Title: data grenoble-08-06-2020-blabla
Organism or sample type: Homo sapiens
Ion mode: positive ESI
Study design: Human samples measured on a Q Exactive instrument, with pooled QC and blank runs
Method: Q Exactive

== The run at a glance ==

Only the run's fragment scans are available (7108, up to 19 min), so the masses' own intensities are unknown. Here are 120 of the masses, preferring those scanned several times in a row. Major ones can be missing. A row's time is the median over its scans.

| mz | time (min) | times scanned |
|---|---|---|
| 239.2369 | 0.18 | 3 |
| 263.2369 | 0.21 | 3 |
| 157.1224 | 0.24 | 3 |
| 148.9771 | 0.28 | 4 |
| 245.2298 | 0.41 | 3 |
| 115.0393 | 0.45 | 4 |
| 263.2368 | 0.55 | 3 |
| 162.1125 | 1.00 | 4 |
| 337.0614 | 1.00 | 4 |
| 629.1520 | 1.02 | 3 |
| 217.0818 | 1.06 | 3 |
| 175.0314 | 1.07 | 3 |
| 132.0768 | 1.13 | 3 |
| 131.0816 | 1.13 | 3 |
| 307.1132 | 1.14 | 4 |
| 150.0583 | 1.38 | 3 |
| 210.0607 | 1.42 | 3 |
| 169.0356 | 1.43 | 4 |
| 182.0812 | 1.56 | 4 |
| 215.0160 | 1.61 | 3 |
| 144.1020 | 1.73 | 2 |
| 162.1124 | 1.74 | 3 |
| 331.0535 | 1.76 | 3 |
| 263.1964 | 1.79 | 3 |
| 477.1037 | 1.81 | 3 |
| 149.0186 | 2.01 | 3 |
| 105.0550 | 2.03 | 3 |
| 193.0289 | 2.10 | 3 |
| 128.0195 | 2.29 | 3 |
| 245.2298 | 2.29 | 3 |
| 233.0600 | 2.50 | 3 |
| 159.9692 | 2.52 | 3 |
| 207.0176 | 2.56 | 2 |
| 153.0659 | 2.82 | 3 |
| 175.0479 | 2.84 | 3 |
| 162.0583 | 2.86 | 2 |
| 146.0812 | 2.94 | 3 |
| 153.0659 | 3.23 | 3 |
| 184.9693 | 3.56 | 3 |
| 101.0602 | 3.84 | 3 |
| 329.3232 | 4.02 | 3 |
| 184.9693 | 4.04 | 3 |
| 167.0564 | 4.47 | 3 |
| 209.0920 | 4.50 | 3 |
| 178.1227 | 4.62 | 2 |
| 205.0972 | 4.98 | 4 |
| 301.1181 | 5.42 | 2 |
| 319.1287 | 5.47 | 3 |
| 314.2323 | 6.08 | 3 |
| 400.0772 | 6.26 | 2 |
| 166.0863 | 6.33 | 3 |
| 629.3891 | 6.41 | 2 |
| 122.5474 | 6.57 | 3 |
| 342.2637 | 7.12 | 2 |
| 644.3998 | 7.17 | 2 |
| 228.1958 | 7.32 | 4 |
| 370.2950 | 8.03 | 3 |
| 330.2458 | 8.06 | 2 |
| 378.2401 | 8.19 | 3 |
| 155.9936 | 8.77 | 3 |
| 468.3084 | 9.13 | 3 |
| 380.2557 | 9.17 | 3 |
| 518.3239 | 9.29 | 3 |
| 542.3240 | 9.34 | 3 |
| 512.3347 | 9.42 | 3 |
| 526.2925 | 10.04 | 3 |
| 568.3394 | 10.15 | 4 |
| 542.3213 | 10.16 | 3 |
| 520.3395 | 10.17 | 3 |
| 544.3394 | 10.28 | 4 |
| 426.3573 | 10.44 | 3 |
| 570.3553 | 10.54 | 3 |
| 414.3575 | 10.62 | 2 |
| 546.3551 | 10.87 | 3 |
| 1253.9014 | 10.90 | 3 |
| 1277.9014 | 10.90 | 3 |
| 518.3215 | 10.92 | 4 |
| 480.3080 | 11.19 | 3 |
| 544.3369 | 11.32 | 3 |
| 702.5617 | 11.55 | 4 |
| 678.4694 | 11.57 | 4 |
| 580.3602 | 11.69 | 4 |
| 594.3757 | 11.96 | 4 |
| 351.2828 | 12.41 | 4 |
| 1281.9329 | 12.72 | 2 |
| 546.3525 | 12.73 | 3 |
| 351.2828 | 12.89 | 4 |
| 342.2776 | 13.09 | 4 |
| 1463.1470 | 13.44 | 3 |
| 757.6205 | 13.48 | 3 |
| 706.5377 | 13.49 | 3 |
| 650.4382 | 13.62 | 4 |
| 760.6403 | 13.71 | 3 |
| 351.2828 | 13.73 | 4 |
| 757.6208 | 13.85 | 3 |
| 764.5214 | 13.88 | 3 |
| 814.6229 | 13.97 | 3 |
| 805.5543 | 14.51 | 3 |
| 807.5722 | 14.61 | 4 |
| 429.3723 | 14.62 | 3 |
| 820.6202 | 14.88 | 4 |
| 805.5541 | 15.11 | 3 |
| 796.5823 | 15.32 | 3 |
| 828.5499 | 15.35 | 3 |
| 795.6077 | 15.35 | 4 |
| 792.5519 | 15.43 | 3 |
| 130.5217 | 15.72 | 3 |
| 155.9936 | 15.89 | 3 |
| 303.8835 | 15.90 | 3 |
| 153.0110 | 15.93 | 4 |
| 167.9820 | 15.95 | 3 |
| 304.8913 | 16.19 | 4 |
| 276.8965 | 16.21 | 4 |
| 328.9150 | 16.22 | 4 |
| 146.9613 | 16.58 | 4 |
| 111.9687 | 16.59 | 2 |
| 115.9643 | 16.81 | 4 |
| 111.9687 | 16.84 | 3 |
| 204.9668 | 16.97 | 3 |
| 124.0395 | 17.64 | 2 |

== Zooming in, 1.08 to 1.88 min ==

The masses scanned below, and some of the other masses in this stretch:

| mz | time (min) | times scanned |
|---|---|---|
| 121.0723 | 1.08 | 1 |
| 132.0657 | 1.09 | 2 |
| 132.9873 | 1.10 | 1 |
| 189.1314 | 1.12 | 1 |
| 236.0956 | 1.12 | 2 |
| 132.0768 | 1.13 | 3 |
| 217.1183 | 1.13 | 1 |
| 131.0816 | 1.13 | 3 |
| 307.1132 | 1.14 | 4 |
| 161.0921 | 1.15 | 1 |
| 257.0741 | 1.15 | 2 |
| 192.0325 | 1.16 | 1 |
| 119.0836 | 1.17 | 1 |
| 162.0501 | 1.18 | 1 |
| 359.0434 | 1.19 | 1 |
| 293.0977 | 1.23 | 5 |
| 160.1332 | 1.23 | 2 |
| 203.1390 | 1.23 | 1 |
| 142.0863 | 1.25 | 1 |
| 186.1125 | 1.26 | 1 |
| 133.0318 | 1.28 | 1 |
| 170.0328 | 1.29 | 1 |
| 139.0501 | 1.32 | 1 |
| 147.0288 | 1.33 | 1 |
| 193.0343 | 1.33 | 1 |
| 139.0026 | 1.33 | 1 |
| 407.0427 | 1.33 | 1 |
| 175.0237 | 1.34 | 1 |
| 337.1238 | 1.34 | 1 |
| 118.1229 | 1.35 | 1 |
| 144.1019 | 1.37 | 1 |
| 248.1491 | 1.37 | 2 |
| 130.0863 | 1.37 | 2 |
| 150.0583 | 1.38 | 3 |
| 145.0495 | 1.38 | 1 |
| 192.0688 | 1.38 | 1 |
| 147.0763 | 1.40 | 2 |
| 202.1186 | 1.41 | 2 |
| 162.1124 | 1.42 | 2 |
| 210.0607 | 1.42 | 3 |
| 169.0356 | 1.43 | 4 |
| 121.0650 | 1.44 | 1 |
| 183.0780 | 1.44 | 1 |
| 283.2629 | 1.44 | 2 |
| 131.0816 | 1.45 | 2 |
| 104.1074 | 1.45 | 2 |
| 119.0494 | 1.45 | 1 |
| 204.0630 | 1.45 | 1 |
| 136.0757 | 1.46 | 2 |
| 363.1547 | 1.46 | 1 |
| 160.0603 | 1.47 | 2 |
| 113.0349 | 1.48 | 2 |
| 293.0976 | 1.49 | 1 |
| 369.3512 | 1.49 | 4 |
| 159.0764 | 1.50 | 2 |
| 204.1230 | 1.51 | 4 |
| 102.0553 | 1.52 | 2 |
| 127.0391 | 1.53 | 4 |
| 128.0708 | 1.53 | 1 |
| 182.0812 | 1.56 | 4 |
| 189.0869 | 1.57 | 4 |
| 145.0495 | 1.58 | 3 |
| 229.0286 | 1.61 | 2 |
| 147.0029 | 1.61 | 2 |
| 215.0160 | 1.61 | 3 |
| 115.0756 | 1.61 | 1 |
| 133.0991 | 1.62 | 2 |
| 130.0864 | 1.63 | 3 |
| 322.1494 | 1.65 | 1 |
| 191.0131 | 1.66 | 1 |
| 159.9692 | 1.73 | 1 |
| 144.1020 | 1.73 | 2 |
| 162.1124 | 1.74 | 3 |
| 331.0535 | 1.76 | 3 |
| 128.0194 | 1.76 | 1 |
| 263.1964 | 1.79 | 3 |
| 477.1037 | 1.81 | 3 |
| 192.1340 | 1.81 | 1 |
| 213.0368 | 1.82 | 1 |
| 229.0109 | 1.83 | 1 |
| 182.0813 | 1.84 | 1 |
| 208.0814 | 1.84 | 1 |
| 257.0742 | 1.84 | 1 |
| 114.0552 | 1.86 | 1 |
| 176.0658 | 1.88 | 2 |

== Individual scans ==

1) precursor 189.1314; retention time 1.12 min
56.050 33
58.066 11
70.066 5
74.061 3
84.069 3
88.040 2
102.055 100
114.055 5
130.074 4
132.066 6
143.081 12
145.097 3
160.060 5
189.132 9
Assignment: Ion formula C9H18NO3+; adduct and structure open. The selected precursor is its M+1 isotope peak. Estimated probability 0.96.

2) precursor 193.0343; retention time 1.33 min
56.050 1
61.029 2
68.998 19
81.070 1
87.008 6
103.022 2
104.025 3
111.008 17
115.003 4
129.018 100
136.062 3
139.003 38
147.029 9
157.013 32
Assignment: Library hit: Citric acid; C6H8O7; [M+H]+; O=C(O)CC(O)(CC(=O)O)C(=O)O. Compound class: Organic acids and derivatives > Carboxylic acids and derivatives.
Assigned peaks:
  157.013 C6H5O5+ loss of 2 H2O
  147.029 C5H7O5+ loss of CH2O2
  129.018 C5H5O4+ loss of CH2O2 + H2O
  115.003 C4H3O4+ loss of C2H6O3
  111.008 C5H3O3+
  87.008 C3H3O3+
  68.998 C3HO2+

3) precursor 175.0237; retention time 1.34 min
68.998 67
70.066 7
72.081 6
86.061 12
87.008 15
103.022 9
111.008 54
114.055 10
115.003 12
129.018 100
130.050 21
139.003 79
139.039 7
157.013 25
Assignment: Elutes with scan 2, and together they fit one molecule, C6H8O7, as [M+H]+ there and [M+H-H2O]+ here. The ion is then C6H7O6+.
Assigned peaks:
  157.013 C6H5O5+ loss of H2O
  129.018 C5H5O4+ loss of CH2O2
  115.003 C4H3O4+ loss of C2H4O2
  111.008 C5H3O3+ loss of CH2O2 + H2O
  87.008 C3H3O3+ loss of C3H4O3
  68.998 C3HO2+

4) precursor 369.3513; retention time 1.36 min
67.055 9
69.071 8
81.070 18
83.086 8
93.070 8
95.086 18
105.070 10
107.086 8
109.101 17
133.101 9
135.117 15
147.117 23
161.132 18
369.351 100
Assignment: Ion formula C27H45+; adduct and structure open. Estimated probability 1.00. Class: Steroids and steroid derivatives.
Assigned peaks:
  369.351 C27H45+ precursor
  161.132 C12H17+
  147.117 C11H15+
  135.117 C10H15+
  133.101 C10H13+
  109.101 C8H13+
  107.086 C8H11+
  105.070 C8H9+
  95.086 C7H11+
  93.070 C7H9+
  83.086 C6H11+
  81.070 C6H9+
  69.071 C5H9+
  67.055 C5H7+
Ranked candidates:
  Cholestan-3-One, CC(C)CCCC(C)C1CCC2C3CCC4CC(=O)CCC4(C)C3CCC12C as [M+H-H2O]+, p=0.18
  5-beta-cholestan-3-beta,6-beta-diol, CC(C)CCCC(C)C1CCC2C3CC(O)C4CC(O)CCC4(C)C3CCC12C as [M+H-2H2O]+, p=0.07
  5beta-cholestane-3alpha,7alpha-diol, CC(C)CCCC(C)C1CCC2C3C(O)CC4CC(O)CCC4(C)C3CCC12C as [M+H-2H2O]+, p=0.06
  5alpha-Hydroxycholesterol, CC(C)CCCC(C)C1CCC2C3CCC4(O)CC(O)CCC4(C)C3CCC12C as [M+H-2H2O]+, p=0.06
  CC(C)CCCC(C)C1CCC2C3CCC4CC(O)CC(O)C4(C)C3CCC12C as [M+H-2H2O]+, p=0.05
  other, p=0.58

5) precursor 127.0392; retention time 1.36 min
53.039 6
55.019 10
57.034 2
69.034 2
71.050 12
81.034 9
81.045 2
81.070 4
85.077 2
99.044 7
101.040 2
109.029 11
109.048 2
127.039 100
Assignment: Ion formula C6H7O3+; adduct and structure open. Estimated probability 1.00.
Assigned peaks:
  127.039 C6H7O3+ precursor
  109.029 C6H5O2+ loss of H2O
  99.044 C5H7O2+ loss of CO
  81.034 C5H5O+ loss of CH2O2
  71.050 C4H7O+ loss of C2O2
  69.034 C4H5O+ loss of C2H2O2
  57.034 C3H5O+ loss of C3H2O2
  55.019 C3H3O+ loss of C3H4O2
  53.039 C4H5+ loss of C2H2O3

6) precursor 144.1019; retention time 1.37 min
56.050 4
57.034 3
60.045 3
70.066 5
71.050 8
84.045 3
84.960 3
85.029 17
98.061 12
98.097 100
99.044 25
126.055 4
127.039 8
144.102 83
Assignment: Ion formula C7H14NO2+; adduct and structure open. Estimated probability 0.99.
Assigned peaks:
  144.102 C7H14NO2+ precursor
  99.044 C5H7O2+ loss of C2H7N
  98.097 C6H12N+ loss of CH2O2
  98.061 C5H8NO+ loss of C2H6O
  85.029 C4H5O2+ loss of C3H9N
  71.050 C4H7O+ loss of C3H7NO
  70.066 C4H8N+ loss of C3H6O2

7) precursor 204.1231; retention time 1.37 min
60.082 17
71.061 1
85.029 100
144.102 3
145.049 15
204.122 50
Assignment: Ion formula C9H18NO4+; adduct and structure open. Estimated probability 1.00. Class: Carboxylic acids and derivatives.
Assigned peaks:
  204.122 C9H18NO4+ precursor
  145.049 C6H9O4+ loss of C3H9N
  85.029 C4H5O2+
  60.082 C3H10N+

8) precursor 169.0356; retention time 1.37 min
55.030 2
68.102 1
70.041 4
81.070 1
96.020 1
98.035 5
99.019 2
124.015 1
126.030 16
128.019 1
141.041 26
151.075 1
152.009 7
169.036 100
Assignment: Level 2: Uric acid | C5H4N4O3 | [M+H]+ | O=c1[nH]c2[nH]c(=O)[nH]c(=O)c2[nH]1 A positional isomer or stereoisomer could give the same spectrum. Compound class: Imidazopyrimidines.
Assigned peaks:
  169.036 C5H5N4O3+ precursor
  141.041 C4H5N4O2+ loss of CO
  126.030 C4H4N3O2+ loss of HNCO
  124.015 C4H2N3O2+ loss of CH3NO
  98.035 C3H4N3O+ loss of C2HNO2
  96.020 C3H2N3O+ loss of C2H3NO2

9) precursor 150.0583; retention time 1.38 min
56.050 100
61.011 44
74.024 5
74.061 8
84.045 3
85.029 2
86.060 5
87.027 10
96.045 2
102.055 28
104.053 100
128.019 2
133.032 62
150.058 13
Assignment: [M+H]+ of Methionine (C5H11NO2S); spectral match. CSCCC(N)C(=O)O. Class: Organic acids and derivatives > Carboxylic acids and derivatives.
Assigned peaks:
  150.058 C5H12NO2S+ precursor
  133.032 C5H9O2S+ loss of NH3
  104.053 C4H10NS+ loss of CH2O2
  102.055 C4H8NO2+ loss of CH4S
  87.027 C4H7S+ loss of CH5NO2
  85.029 C4H5O2+
  84.045 C4H6NO+
  74.061 C3H8NO+ loss of C2H4OS
  74.024 C2H4NO2+ loss of C3H8S
  61.011 C2H5S+ loss of C3H7NO2
  56.050 C3H6N+ loss of C2H6O2S

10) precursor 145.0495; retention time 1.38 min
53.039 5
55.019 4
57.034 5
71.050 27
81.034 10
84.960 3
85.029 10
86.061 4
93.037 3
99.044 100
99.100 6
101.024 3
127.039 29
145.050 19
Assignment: Ion formula C6H9O4+; adduct and structure open. Estimated probability 1.00.
Assigned peaks:
  145.050 C6H9O4+ precursor
  127.039 C6H7O3+ loss of H2O
  99.044 C5H7O2+ loss of CH2O2
  85.029 C4H5O2+ loss of C2H4O2
  81.034 C5H5O+ loss of CH2O2 + H2O
  71.050 C4H7O+ loss of C2H2O3
  57.034 C3H5O+ loss of C3H4O3
  53.039 C4H5+ loss of C2H4O4

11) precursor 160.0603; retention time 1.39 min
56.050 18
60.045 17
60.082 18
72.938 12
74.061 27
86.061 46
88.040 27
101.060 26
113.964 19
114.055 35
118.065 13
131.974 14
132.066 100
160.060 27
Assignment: Ion formula C6H10NO4+; adduct and structure open. Estimated probability 0.99. Class: Carboxylic acids and derivatives. May be an in-source fragment.
Assigned peaks:
  160.060 C6H10NO4+ precursor
  132.066 C5H10NO3+ loss of CO
  114.055 C5H8NO2+ loss of CH2O2
  101.060 C5H9O2+ loss of CHNO2
  88.040 C3H6NO2+ loss of C3H4O2
  86.061 C4H8NO+ loss of C2H2O3
  74.061 C3H8NO+ loss of C3H2O3
  60.082 C3H10N+ loss of C3O4
  60.045 C2H6NO+
  56.050 C3H6N+

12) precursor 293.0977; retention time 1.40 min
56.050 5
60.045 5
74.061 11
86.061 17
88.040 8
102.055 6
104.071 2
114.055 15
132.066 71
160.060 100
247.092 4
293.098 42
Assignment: Neutral formula C10H16N2O8 ([M+H]+); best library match EDTA, SMILES O=C(O)CN(CCN(CC(=O)O)CC(=O)O)CC(=O)O. Compound class: Organic acids and derivatives > Carboxylic acids and derivatives.
Assigned peaks:
  293.098 C10H17N2O8+ precursor
  247.092 C9H15N2O6+ loss of CH2O2
  160.060 C6H10NO4+ from *CCN(CC(=O)O)CC(=O)O
  132.066 C5H10NO3+
  114.055 C5H8NO2+
  104.071 C4H10NO2+
  102.055 C4H8NO2+
  88.040 C3H6NO2+
  86.061 C4H8NO+
  74.061 C3H8NO+
  60.045 C2H6NO+
  56.050 C3H6N+

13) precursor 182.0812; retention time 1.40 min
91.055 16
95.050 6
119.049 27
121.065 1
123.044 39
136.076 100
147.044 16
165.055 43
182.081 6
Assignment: Ion formula C9H12NO3+; adduct and structure open. Estimated probability 1.00. Class: Carboxylic acids and derivatives.
Assigned peaks:
  182.081 C9H12NO3+ precursor
  165.055 C9H9O3+ loss of NH3
  147.044 C9H7O2+ loss of H2O + NH3
  136.076 C8H10NO+ loss of CH2O2
  123.044 C7H7O2+ loss of C2H5NO
  119.049 C8H7O+ loss of CH5NO2
  95.050 C6H7O+ loss of C3H5NO2
  91.055 C7H7+ loss of C2H5NO3

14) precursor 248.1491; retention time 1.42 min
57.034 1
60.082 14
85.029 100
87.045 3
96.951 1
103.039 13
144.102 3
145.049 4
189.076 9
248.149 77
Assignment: C11H21NO5, seen as [M+H]+: CAR 4:0;O. Only the carbons, unsaturation and extra oxygens of the chain are known. Compound class: acylcarnitine.
Assigned peaks:
  248.149 C11H22NO5+ precursor
  189.076 C8H13O5+ loss of C3H9N
  144.102 C7H14NO2+
  103.039 C4H7O3+
  85.029 C4H5O2+
  60.082 C3H10N+

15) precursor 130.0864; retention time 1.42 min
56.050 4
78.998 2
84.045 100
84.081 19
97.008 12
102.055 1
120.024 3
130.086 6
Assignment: Ion formula C6H12NO2+; adduct and structure open. Estimated probability 1.00.
Assigned peaks:
  130.086 C6H12NO2+ precursor
  84.081 C5H10N+ loss of CH2O2
  84.045 C4H6NO+ loss of C2H6O

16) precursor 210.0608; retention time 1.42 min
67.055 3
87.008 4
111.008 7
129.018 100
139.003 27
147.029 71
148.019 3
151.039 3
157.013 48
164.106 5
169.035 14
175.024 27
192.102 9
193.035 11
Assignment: [M+NH4]+, C6H8O7, O=C(O)CC(O)(CC(=O)O)C(=O)O, Citric acid [level 2] No standard was run, so an isomer is possible. (Organic acids and derivatives / Carboxylic acids and derivatives).
Assigned peaks:
  193.035 C6H9O7+ loss of NH3
  175.024 C6H7O6+ loss of H2O + NH3
  157.013 C6H5O5+ loss of 2 H2O + NH3
  147.029 C5H7O5+ loss of CH5NO2
  129.018 C5H5O4+
  111.008 C5H3O3+
  87.008 C3H3O3+

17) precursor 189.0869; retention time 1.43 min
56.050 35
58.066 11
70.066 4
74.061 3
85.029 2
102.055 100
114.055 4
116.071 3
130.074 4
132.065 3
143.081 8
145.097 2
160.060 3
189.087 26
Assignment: Ion formula C7H13N2O4+; adduct and structure open. Estimated probability 1.00. Class: Carboxylic acids and derivatives. May be an in-source fragment.
Assigned peaks:
  189.087 C7H13N2O4+ precursor
  143.081 C6H11N2O2+ loss of CH2O2
  102.055 C4H8NO2+ loss of C3H5NO2
  70.066 C4H8N+
  58.066 C3H8N+
  56.050 C3H6N+

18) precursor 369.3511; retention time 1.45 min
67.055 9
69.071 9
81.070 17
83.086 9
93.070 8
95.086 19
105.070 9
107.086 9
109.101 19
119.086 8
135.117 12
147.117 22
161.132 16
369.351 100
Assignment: Ion formula C27H45+; adduct and structure open. Estimated probability 1.00. Class: Steroids and steroid derivatives.
Assigned peaks:
  369.351 C27H45+ precursor
  161.132 C12H17+
  147.117 C11H15+
  135.117 C10H15+
  119.086 C9H11+
  109.101 C8H13+
  107.086 C8H11+
  105.070 C8H9+
  95.086 C7H11+
  93.070 C7H9+
  83.086 C6H11+
  81.070 C6H9+
  69.071 C5H9+
  67.055 C5H7+
Ranked candidates:
  Cholestan-3-One, CC(C)CCCC(C)C1CCC2C3CCC4CC(=O)CCC4(C)C3CCC12C as [M+H-H2O]+, p=0.18
  5-beta-cholestan-3-beta,6-beta-diol, CC(C)CCCC(C)C1CCC2C3CC(O)C4CC(O)CCC4(C)C3CCC12C as [M+H-2H2O]+, p=0.07
  5beta-cholestane-3alpha,7alpha-diol, CC(C)CCCC(C)C1CCC2C3C(O)CC4CC(O)CCC4(C)C3CCC12C as [M+H-2H2O]+, p=0.06
  5alpha-Hydroxycholesterol, CC(C)CCCC(C)C1CCC2C3CCC4(O)CC(O)CCC4(C)C3CCC12C as [M+H-2H2O]+, p=0.06
  CC(C)CCCC(C)C1CCC2C3CCC4CC(O)CC(O)C4(C)C3CCC12C as [M+H-2H2O]+, p=0.05
  other, p=0.58

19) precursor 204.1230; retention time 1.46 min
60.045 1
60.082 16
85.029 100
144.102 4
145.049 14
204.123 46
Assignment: Ion formula C9H18NO4+; adduct and structure open. Estimated probability 1.00. Class: Carboxylic acids and derivatives.
Assigned peaks:
  204.123 C9H18NO4+ precursor
  145.049 C6H9O4+ loss of C3H9N
  85.029 C4H5O2+
  60.082 C3H10N+

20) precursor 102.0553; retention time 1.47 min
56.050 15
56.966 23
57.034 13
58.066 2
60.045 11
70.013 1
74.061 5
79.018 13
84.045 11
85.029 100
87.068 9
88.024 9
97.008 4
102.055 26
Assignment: Ion formula C4H8NO2+; adduct and structure open. May be an in-source fragment. Estimated probability 0.92.
Assigned peaks:
  102.055 C4H8NO2+ precursor
  85.029 C4H5O2+ loss of NH3
  84.045 C4H6NO+ loss of H2O
  74.061 C3H8NO+ loss of CO
  60.045 C2H6NO+ loss of C2H2O
  57.034 C3H5O+ loss of CH3NO
  56.050 C3H6N+ loss of CH2O2

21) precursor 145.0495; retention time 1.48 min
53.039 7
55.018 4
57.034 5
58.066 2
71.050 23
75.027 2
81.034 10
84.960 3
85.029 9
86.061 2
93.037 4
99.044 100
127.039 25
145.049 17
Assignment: Ion formula C6H9O4+; adduct and structure open. Estimated probability 1.00.
Assigned peaks:
  145.049 C6H9O4+ precursor
  127.039 C6H7O3+ loss of H2O
  99.044 C5H7O2+ loss of CH2O2
  85.029 C4H5O2+ loss of C2H4O2
  81.034 C5H5O+ loss of CH2O2 + H2O
  71.050 C4H7O+ loss of C2H2O3
  57.034 C3H5O+ loss of C3H4O3
  55.018 C3H3O+ loss of C3H6O3
  53.039 C4H5+ loss of C2H4O4

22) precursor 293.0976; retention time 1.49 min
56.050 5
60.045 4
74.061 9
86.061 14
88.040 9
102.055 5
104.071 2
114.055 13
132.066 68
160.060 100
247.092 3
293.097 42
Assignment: [M+H]+ of EDTA (C10H16N2O8); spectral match. O=C(O)CN(CCN(CC(=O)O)CC(=O)O)CC(=O)O A positional isomer or stereoisomer could give the same spectrum. Class: Organic acids and derivatives > Carboxylic acids and derivatives.
Assigned peaks:
  293.097 C10H17N2O8+ precursor
  160.060 C6H10NO4+ from *CCN(CC(=O)O)CC(=O)O
  132.066 C5H10NO3+
  114.055 C5H8NO2+
  104.071 C4H10NO2+
  102.055 C4H8NO2+
  88.040 C3H6NO2+
  86.061 C4H8NO+
  74.061 C3H8NO+
  60.045 C2H6NO+
  56.050 C3H6N+

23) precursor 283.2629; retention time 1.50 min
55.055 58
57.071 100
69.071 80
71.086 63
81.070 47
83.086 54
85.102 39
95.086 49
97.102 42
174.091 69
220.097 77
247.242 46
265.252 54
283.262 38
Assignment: Ion formula C18H35O2+; adduct and structure open. Estimated probability 1.00.
Assigned peaks:
  283.262 C18H35O2+ precursor
  247.242 C18H31+ loss of 2 H2O
  97.102 C7H13+
  95.086 C7H11+
  85.102 C6H13+
  83.086 C6H11+
  81.070 C6H9+
  71.086 C5H11+
  69.071 C5H9+
  57.071 C4H9+
  55.055 C4H7+

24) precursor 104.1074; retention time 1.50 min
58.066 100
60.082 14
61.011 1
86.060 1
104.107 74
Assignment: Ion formula C5H14NO+; adduct and structure open. Estimated probability 1.00. Class: Organonitrogen compounds.
Assigned peaks:
  104.107 C5H14NO+ precursor
  60.082 C3H10N+ loss of C2H4O
  58.066 C3H8N+ loss of C2H6O

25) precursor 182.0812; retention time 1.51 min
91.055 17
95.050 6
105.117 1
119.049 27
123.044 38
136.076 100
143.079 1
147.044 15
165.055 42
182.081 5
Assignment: Tyrosine, C9H11NO3, [M+H]+, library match (level 2). SMILES NC(Cc1ccc(O)cc1)C(=O)O. Class: Organic acids and derivatives / Carboxylic acids and derivatives.
Assigned peaks:
  182.081 C9H12NO3+ precursor
  165.055 C9H9O3+ loss of NH3
  147.044 C9H7O2+ loss of H2O + NH3
  136.076 C8H10NO+ loss of CH2O2
  123.044 C7H7O2+ loss of C2H5NO
  119.049 C8H7O+ loss of CH5NO2
  95.050 C6H7O+ loss of C3H5NO2
  91.055 C7H7+ loss of C2H5NO3

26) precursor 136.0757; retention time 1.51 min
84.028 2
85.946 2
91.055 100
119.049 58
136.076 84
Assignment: Ion formula C8H10NO+; adduct and structure open. May be an in-source fragment. Estimated probability 1.00.
Assigned peaks:
  136.076 C8H10NO+ precursor
  119.049 C8H7O+ loss of NH3
  91.055 C7H7+ loss of CH3NO

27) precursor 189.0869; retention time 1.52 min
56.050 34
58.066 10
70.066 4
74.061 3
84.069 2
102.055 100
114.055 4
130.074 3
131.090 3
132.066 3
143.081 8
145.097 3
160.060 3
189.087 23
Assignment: Ion formula C7H13N2O4+; adduct and structure open. Estimated probability 1.00. Class: Carboxylic acids and derivatives. May be an in-source fragment.
Assigned peaks:
  189.087 C7H13N2O4+ precursor
  143.081 C6H11N2O2+ loss of CH2O2
  102.055 C4H8NO2+ loss of C3H5NO2
  70.066 C4H8N+
  58.066 C3H8N+
  56.050 C3H6N+

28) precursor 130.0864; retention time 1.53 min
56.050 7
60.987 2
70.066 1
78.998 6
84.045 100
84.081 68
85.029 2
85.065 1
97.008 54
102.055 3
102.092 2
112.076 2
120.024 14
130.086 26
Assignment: Ion formula C6H12NO2+; adduct and structure open. Estimated probability 1.00.
Assigned peaks:
  130.086 C6H12NO2+ precursor
  84.081 C5H10N+ loss of CH2O2
  84.045 C4H6NO+ loss of C2H6O
  56.050 C3H6N+ loss of C3H6O2
Ranked candidates for C6H11NO2 [M+H]+:
  Pipecolic acid, O=C(O)C1CCCCN1, p=0.28
  2-iminohexanoic acid, CCCCC(=N)C(=O)O, p=0.04
  2-imino-3-methylpentanoic acid, CCC(C)C(=N)C(=O)O, p=0.03
  other, p=0.65

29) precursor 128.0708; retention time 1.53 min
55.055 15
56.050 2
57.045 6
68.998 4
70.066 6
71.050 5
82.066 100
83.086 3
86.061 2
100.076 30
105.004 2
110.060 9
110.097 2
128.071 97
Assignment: Ion formula C6H10NO2+; adduct and structure open. Estimated probability 1.00. Class: Carboxylic acids and derivatives.
Assigned peaks:
  128.071 C6H10NO2+ precursor
  110.060 C6H8NO+ loss of H2O
  100.076 C5H10NO+ loss of CO
  82.066 C5H8N+ loss of CH2O2
  71.050 C4H7O+ loss of C2H3NO
  70.066 C4H8N+ loss of C2H2O2
  55.055 C4H7+ loss of C2H3NO2

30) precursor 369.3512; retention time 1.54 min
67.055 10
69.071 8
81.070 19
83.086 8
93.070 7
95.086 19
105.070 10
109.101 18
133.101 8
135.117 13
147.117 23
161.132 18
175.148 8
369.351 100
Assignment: Ion formula C27H45+; adduct and structure open. Estimated probability 1.00. Class: Steroids and steroid derivatives.
Assigned peaks:
  369.351 C27H45+ precursor
  175.148 C13H19+
  161.132 C12H17+
  147.117 C11H15+
  135.117 C10H15+
  133.101 C10H13+
  109.101 C8H13+
  105.070 C8H9+
  95.086 C7H11+
  93.070 C7H9+
  83.086 C6H11+
  81.070 C6H9+
  69.071 C5H9+
  67.055 C5H7+
Ranked candidates:
  Cholestan-3-One, CC(C)CCCC(C)C1CCC2C3CCC4CC(=O)CCC4(C)C3CCC12C as [M+H-H2O]+, p=0.18
  5-beta-cholestan-3-beta,6-beta-diol, CC(C)CCCC(C)C1CCC2C3CC(O)C4CC(O)CCC4(C)C3CCC12C as [M+H-2H2O]+, p=0.07
  5beta-cholestane-3alpha,7alpha-diol, CC(C)CCCC(C)C1CCC2C3C(O)CC4CC(O)CCC4(C)C3CCC12C as [M+H-2H2O]+, p=0.06
  5alpha-Hydroxycholesterol, CC(C)CCCC(C)C1CCC2C3CCC4(O)CC(O)CCC4(C)C3CCC12C as [M+H-2H2O]+, p=0.06
  CC(C)CCCC(C)C1CCC2C3CCC4CC(O)CC(O)C4(C)C3CCC12C as [M+H-2H2O]+, p=0.05
  other, p=0.58

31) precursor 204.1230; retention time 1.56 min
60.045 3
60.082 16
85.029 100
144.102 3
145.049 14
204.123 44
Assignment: Ion formula C9H18NO4+; adduct and structure open. Estimated probability 1.00. Class: Carboxylic acids and derivatives.
Assigned peaks:
  204.123 C9H18NO4+ precursor
  145.049 C6H9O4+ loss of C3H9N
  85.029 C4H5O2+
  60.082 C3H10N+

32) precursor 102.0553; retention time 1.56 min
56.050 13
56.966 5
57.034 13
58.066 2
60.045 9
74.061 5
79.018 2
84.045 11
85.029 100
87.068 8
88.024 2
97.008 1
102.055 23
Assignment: Ion formula C4H8NO2+; adduct and structure open. May be an in-source fragment. Estimated probability 0.92.
Assigned peaks:
  102.055 C4H8NO2+ precursor
  85.029 C4H5O2+ loss of NH3
  84.045 C4H6NO+ loss of H2O
  74.061 C3H8NO+ loss of CO
  60.045 C2H6NO+ loss of C2H2O
  57.034 C3H5O+ loss of CH3NO
  56.050 C3H6N+ loss of CH2O2

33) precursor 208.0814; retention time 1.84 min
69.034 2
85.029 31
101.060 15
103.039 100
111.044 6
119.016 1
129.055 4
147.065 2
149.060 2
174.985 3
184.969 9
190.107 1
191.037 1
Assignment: Ion formula C7H14NO6+; adduct and structure open. Estimated probability 0.99.
Assigned peaks:
  111.044 C6H7O2+
  103.039 C4H7O3+
  101.060 C5H9O2+
  85.029 C4H5O2+

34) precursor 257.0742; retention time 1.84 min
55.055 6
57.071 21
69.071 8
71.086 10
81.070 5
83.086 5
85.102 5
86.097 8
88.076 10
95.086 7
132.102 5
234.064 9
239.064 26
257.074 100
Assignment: Best ion formula, uncertain: C8H14N2NaO6+. Estimated probability 0.69.
Assigned peaks:
  257.074 C8H14N2NaO6+ precursor
  239.064 C8H12N2NaO5+ loss of H2O
  132.102 C6H14NO2+
  95.086 C7H11+
  88.076 C4H10NO+
  86.097 C5H12N+
  85.102 C6H13+
  83.086 C6H11+
  81.070 C6H9+
  71.086 C5H11+
  69.071 C5H9+
  57.071 C4H9+
  55.055 C4H7+

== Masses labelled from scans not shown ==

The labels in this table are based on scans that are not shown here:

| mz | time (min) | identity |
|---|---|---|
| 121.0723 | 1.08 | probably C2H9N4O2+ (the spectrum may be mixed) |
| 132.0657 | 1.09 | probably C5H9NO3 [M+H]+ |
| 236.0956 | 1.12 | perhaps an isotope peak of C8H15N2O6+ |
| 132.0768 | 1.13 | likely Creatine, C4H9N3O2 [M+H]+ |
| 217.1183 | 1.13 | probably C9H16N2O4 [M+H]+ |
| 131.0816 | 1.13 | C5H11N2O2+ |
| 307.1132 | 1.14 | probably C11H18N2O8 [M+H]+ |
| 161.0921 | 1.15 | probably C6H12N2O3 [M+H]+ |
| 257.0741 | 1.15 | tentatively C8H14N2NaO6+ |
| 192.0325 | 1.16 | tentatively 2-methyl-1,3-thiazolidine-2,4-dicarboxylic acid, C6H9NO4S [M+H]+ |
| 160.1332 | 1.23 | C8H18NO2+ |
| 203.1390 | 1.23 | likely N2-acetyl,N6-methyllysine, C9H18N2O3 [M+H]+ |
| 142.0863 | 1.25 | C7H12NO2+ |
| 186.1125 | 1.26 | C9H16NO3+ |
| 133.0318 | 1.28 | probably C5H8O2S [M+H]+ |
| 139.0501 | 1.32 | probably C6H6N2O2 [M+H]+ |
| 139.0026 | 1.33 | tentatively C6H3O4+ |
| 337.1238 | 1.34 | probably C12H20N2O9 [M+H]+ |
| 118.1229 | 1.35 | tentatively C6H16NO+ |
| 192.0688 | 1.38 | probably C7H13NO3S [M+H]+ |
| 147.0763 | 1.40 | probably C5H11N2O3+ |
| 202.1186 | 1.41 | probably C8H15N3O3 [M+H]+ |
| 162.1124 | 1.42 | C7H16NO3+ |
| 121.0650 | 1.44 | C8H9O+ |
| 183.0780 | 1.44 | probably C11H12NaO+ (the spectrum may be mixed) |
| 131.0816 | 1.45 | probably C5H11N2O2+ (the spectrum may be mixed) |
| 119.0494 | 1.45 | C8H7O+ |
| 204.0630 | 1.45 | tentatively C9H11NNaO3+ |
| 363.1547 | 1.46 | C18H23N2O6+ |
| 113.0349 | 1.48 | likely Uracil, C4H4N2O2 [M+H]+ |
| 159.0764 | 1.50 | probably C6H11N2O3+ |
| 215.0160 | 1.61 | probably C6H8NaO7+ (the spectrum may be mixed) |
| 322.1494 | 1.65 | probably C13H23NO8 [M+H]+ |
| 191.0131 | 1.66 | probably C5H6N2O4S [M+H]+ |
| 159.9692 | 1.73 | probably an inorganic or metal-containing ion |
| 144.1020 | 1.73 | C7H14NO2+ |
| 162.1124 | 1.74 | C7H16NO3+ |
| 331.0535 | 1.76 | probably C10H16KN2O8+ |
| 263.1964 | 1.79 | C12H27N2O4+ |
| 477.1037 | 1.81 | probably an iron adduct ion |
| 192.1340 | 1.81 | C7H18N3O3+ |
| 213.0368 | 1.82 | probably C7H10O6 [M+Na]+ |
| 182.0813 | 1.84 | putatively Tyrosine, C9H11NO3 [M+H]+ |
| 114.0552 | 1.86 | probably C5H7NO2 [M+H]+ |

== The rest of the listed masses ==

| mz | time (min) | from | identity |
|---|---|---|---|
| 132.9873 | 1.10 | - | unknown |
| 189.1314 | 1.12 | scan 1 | perhaps an isotope peak of C9H18NO3+ |
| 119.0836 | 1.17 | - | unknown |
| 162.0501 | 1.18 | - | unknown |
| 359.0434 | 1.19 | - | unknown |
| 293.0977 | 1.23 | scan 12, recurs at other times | putatively EDTA, C10H16N2O8 [M+H]+, usually a lab contaminant (perhaps background, or a peak's tail) |
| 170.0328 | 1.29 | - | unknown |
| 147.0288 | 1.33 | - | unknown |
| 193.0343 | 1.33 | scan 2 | putatively Citric acid, C6H8O7 [M+H]+ |
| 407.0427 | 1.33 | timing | probably [2M+Na]+ of the molecule that gives 193.0343 (putatively Citric acid) |
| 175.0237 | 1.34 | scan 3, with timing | probably [M+H-H2O]+ of the molecule that gives 193.0343 (putatively Citric acid) |
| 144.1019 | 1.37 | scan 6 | C7H14NO2+ |
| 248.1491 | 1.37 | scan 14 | putatively CAR 4:0;O, C11H21NO5 [M+H]+ |
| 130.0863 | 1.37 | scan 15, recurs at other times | C6H12NO2+ (perhaps background, or a peak's tail) |
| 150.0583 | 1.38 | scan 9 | putatively Methionine, C5H11NO2S [M+H]+ |
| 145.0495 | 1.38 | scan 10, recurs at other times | C6H9O4+ (perhaps background, or a peak's tail) |
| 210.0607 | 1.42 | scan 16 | putatively Citric acid, C6H8O7 [M+NH4]+ |
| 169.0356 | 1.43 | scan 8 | putatively Uric acid, C5H4N4O3 [M+H]+ |
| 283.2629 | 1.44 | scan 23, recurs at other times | C18H35O2+ (perhaps background, or a peak's tail) |
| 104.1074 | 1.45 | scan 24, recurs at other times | C5H14NO+ (perhaps background, or a peak's tail) |
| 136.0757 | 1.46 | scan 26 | C8H10NO+ |
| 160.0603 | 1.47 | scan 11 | C6H10NO4+ |
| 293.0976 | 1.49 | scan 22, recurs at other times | putatively EDTA, C10H16N2O8 [M+H]+, usually a lab contaminant (perhaps background, or a peak's tail) |
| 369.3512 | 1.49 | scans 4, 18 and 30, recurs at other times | C27H45+ (perhaps background, or a peak's tail) |
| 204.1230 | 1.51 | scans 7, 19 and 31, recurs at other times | C9H18NO4+ (perhaps background, or a peak's tail) |
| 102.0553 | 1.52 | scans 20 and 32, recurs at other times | C4H8NO2+ (perhaps background, or a peak's tail) |
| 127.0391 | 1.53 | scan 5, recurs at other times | C6H7O3+ (perhaps background, or a peak's tail) |
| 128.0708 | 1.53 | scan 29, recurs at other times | C6H10NO2+ (perhaps background, or a peak's tail) |
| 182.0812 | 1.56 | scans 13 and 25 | putatively Tyrosine, C9H11NO3 [M+H]+ |
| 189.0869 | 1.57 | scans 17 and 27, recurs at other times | C7H13N2O4+ (perhaps background, or a peak's tail) |
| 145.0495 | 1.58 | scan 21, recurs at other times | C6H9O4+ (perhaps background, or a peak's tail) |
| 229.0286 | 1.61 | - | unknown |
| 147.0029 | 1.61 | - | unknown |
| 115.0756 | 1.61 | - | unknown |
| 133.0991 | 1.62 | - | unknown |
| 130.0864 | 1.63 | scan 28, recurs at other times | C6H12NO2+ (perhaps background, or a peak's tail) |
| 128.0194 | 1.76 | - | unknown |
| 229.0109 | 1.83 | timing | probably [M+K]+ of the molecule that gives 213.0368 (C7H10O6) |
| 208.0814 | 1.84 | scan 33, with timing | probably [M+NH4]+ of the molecule that gives 213.0368 (C7H10O6) |
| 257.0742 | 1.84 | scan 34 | tentatively C8H14N2NaO6+ |
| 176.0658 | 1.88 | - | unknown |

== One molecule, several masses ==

- At 1.33 min, 3 masses probably come from one molecule, putatively Citric acid (C6H8O7): 193.0343 [M+H]+, 175.0237 [M+H-H2O]+ and 407.0427 [2M+Na]+.
- At 1.82 min, 3 masses probably come from one molecule, C7H10O6: 213.0368 [M+Na]+, 208.0814 [M+NH4]+ and 229.0109 [M+K]+.